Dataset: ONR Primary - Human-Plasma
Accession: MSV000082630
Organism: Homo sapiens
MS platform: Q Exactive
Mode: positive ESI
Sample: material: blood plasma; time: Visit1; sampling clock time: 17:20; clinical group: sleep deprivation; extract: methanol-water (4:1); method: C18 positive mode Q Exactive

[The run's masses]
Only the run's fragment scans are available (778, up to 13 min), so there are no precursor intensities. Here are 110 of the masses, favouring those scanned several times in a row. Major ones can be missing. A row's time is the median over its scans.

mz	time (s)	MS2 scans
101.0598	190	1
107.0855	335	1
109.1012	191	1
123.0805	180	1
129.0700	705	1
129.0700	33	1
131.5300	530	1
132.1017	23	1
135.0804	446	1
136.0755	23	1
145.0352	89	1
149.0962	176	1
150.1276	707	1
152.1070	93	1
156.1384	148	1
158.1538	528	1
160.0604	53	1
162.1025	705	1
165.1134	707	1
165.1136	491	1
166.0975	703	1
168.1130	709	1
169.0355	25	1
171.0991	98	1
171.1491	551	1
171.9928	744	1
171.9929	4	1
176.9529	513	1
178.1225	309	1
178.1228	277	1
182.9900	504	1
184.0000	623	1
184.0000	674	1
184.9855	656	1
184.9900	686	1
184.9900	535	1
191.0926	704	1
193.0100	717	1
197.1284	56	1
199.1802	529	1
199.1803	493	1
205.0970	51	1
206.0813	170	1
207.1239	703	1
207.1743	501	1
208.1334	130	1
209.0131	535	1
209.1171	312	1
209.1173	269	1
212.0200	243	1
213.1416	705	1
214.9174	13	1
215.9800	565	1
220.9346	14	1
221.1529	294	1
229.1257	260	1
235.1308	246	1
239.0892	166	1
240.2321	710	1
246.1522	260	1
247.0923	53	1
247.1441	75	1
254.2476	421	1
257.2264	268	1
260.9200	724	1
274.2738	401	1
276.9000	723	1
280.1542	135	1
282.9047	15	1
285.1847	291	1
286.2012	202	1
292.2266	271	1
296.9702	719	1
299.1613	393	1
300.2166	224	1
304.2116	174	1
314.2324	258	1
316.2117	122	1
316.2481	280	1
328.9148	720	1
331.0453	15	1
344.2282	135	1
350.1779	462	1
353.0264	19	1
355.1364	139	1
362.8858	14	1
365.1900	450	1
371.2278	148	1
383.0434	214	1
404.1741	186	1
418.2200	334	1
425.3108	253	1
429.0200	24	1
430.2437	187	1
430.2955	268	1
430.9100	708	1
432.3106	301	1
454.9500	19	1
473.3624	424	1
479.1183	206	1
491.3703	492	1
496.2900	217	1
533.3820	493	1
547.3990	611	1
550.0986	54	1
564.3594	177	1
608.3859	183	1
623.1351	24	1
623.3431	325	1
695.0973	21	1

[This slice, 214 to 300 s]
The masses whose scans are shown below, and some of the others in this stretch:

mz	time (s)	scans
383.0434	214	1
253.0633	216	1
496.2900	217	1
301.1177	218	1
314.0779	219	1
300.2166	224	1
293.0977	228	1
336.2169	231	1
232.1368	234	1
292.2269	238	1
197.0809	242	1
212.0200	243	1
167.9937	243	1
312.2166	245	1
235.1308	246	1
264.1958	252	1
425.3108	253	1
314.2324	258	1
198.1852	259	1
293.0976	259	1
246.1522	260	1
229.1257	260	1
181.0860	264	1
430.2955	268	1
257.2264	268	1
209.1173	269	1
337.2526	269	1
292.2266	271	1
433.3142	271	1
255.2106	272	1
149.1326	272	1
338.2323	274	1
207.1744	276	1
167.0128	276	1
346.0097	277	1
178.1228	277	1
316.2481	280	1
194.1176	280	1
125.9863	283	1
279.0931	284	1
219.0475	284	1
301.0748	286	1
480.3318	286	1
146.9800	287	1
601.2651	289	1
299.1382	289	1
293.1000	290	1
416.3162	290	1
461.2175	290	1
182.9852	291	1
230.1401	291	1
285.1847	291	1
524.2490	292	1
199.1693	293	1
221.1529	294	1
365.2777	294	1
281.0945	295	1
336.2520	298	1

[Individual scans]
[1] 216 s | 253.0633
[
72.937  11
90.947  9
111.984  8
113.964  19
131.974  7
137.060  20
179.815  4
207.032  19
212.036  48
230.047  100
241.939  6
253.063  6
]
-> Reads as iron adduct ion (FeC10H17N2O2+).

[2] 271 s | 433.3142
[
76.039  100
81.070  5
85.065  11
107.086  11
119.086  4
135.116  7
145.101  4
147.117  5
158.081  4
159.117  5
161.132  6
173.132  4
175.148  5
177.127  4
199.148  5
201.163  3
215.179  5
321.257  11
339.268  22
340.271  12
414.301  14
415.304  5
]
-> Tentative composition C26H42NO4+. What was isolated is the M+1 isotope of that ion.

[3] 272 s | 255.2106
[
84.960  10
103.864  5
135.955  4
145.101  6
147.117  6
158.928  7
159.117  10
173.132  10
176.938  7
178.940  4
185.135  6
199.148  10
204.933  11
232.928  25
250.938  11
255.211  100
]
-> Tentative composition C19H27+. A better scan would help confirm this.

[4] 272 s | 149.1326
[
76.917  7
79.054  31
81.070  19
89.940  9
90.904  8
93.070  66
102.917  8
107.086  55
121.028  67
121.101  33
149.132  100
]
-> The ion is C11H17+.
Peak formulas, by exact mass:
79.054 = C6H7+ (loss of C5H10)
81.070 = C6H9+ (loss of C5H8)
93.070 = C7H9+ (loss of C4H8)
107.086 = C8H11+ (loss of C3H6)
121.101 = C9H13+ (loss of C2H4)
149.132 = precursor

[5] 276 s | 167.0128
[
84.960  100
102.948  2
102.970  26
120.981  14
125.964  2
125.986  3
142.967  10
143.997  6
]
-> Likely inorganic or metal-containing ion.

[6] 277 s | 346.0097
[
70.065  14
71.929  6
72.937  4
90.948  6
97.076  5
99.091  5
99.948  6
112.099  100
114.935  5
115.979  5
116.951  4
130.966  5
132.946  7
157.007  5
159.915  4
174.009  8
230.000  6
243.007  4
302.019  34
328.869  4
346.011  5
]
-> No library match. Formula: undetermined. Losses from the precursor: CO2 to 302.019. By mass alone: 97.076 C5H9N2+, 70.065 C4H8N+.

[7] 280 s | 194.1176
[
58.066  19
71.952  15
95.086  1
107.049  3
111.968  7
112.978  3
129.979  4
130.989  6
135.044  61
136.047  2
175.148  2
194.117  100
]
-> Ion C11H16NO2+, likely [M]+ of C11H16NO2; structure open.
Ranked candidates for C11H16NO2 [M]+:
(4-carboxyphenyl)methyl-trimethylazanium, C[N+](C)(C)Cc1ccc(C(=O)O)cc1: 48%
(3-carboxyphenyl)methyl-trimethylazanium, C[N+](C)(C)Cc1cccc(C(=O)O)c1: 3%
not listed: 49%
Peak formulas, by exact mass:
58.066 = C3H8N+
107.049 = C7H7O+ (loss of C4H9NO)
135.044 = C8H7O2+ (loss of C3H9N)
194.117 = precursor

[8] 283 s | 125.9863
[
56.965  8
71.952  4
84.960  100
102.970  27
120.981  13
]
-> Reads as calcium adduct ion (CaC3H4NO2+).

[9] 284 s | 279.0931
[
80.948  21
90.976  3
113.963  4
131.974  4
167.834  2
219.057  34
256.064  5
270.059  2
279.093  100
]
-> The ion is C18H16OP+.

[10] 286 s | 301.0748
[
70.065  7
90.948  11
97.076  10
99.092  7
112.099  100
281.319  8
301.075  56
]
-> Tentative composition C14H13N4O2S+. A better scan would help confirm this.

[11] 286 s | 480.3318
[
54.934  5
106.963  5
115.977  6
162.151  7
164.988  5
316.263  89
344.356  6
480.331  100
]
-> Tentative composition C27H46NO6+.
Peak formulas, by exact mass:
316.263 = C21H34NO+
480.331 = precursor

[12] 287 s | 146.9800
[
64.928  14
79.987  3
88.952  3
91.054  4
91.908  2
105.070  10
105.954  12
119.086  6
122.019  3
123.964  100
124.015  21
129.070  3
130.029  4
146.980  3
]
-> Likely inorganic or metal-containing ion. A better scan would help confirm this.

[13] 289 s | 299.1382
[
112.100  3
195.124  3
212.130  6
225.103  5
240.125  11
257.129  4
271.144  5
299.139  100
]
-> Ion C17H19N2O3+, likely [M+H]+ of C17H18N2O3; structure open. A better scan would help confirm this.
Peak formulas, by exact mass:
212.130 = C14H16N2+•
225.103 = C14H13N2O+ (loss of C3H6O2)
240.125 = C15H16N2O+•
257.129 = C15H17N2O2+ (loss of C2H2O)
271.144 = C16H19N2O2+ (loss of CO)
299.139 = precursor

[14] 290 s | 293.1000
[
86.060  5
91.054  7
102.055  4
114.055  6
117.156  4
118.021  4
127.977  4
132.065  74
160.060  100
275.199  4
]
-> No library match. Formula: undetermined. By mass alone: 160.060 C6H10NO4+, 132.065 C5H10NO3+, 114.055 C5H8NO2+, 91.054 C7H7+.

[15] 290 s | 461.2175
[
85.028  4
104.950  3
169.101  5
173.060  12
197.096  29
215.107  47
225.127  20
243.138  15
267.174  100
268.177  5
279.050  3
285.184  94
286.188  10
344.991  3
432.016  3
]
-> Ion C25H33O8+, likely [M+H]+ of C25H32O8; structure open.
Peak formulas, by exact mass:
169.101 = C13H13+
173.060 = C11H9O2+
197.096 = C14H13O+
215.107 = C14H15O2+
225.127 = C16H17O+
243.138 = C16H19O2+
267.174 = C19H23O+
285.184 = C19H25O2+

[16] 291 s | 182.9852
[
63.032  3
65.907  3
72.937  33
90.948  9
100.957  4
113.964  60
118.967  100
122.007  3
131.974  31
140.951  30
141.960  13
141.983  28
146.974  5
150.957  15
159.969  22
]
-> Likely inorganic or metal-containing ion.

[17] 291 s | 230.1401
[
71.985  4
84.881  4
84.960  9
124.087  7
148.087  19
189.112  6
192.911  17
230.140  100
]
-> Tentative composition C12H16N5+.

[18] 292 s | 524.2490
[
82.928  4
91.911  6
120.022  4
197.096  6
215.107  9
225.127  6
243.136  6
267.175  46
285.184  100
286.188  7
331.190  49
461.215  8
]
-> Ion C26H38NO10+, likely [M+NH4]+ of C26H34O10; structure open. Class: Prenol lipids.
Peak formulas, by exact mass:
197.096 = C14H13O+
215.107 = C14H15O2+
225.127 = C16H17O+
267.175 = C19H23O+
285.184 = C19H25O2+
331.190 = C20H27O4+
461.215 = C25H33O8+ (loss of CH5NO2)

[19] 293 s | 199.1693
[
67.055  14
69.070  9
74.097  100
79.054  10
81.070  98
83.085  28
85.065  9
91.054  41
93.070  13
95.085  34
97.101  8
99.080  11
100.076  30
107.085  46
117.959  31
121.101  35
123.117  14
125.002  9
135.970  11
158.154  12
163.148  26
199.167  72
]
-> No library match. Formula: undetermined. Losses from the precursor: 2 H2O to 163.148. By mass alone: 158.154 C9H20NO+, 123.117 C9H15+, 99.080 C6H11O+, 97.101 C7H13+, 95.085 C7H11+, 85.065 C5H9O+, 83.085 C6H11+, 81.070 C6H9+, 69.070 C5H9+, 67.055 C5H7+.

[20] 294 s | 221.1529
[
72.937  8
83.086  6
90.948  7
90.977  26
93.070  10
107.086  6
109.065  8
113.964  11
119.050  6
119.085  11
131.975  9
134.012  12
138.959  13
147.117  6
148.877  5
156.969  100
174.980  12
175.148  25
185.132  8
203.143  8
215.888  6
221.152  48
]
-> The ion is C14H21O2+. A better scan would help confirm this. Much of the strong signal is not assigned to this ion.

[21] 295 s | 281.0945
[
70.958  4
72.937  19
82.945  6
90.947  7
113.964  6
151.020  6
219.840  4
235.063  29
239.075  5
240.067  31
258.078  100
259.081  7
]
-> Reads as iron adduct ion (FeC12H21N2O2+).

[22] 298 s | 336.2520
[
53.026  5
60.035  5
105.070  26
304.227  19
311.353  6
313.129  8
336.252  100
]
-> Tentative composition C20H34NO3+.
Peak formulas, by exact mass:
105.070 = C8H9+
304.227 = C19H30NO2+ (loss of CH4O)
336.252 = precursor

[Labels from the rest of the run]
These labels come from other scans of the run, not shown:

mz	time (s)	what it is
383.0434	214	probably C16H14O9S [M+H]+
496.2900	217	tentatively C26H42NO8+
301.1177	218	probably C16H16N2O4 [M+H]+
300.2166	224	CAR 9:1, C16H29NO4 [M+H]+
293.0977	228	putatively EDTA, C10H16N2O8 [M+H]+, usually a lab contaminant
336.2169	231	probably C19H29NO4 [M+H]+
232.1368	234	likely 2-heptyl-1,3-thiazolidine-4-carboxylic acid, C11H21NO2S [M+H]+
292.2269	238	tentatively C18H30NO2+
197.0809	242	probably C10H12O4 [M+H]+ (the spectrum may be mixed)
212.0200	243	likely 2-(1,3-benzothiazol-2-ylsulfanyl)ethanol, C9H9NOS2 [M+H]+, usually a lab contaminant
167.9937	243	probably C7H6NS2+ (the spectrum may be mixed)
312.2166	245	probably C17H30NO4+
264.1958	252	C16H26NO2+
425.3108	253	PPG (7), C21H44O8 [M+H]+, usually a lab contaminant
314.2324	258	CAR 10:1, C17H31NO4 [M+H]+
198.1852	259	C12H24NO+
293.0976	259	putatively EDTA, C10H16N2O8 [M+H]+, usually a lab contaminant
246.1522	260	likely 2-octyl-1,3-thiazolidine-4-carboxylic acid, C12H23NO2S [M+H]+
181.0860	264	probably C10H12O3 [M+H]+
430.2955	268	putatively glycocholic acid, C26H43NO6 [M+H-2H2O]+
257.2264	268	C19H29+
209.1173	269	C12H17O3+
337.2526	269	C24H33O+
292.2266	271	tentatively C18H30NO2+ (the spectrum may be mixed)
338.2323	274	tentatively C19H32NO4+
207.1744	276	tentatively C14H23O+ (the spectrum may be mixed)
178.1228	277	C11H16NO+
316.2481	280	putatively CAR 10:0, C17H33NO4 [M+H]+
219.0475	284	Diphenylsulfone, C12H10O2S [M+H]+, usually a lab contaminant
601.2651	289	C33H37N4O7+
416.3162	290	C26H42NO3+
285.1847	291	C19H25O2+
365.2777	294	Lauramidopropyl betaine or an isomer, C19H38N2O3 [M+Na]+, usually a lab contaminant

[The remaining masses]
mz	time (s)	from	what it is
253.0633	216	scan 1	probably an iron adduct ion
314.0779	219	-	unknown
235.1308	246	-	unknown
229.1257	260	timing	probably [M+H-NH3]+ of the molecule that gives 246.1522 (likely 2-octyl-1,3-thiazolidine-4-carboxylic acid)
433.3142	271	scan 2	perhaps an isotope peak of C26H42NO4+
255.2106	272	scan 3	tentatively C19H27+
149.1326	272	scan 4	C11H17+
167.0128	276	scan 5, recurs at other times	probably an inorganic or metal-containing ion (perhaps background, or a peak's tail)
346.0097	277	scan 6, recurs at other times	unknown (perhaps background, or a peak's tail)
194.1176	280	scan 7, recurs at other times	probably C11H16NO2 [M]+ (perhaps background, or a peak's tail)
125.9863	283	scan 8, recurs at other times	probably a calcium adduct ion (perhaps background, or a peak's tail)
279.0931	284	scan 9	probably C18H16OP+
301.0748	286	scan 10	tentatively C14H13N4O2S+
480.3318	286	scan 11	tentatively C27H46NO6+
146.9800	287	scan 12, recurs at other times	probably an inorganic or metal-containing ion (perhaps background, or a peak's tail)
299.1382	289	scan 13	probably C17H18N2O3 [M+H]+
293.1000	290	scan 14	unknown
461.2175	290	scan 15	probably C25H32O8 [M+H]+
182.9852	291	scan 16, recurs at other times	probably an inorganic or metal-containing ion (perhaps background, or a peak's tail)
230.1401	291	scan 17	tentatively C12H16N5+
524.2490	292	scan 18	probably C26H34O10 [M+NH4]+
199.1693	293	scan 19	unknown
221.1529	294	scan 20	probably C14H21O2+ (the spectrum may be mixed)
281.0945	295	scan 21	probably an iron adduct ion
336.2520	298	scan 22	tentatively C20H34NO3+

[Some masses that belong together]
- At 260 s, 2 masses probably come from one molecule, likely 2-octyl-1,3-thiazolidine-4-carboxylic acid (C12H23NO2S): 246.1522 [M+H]+ and 229.1257 [M+H-NH3]+.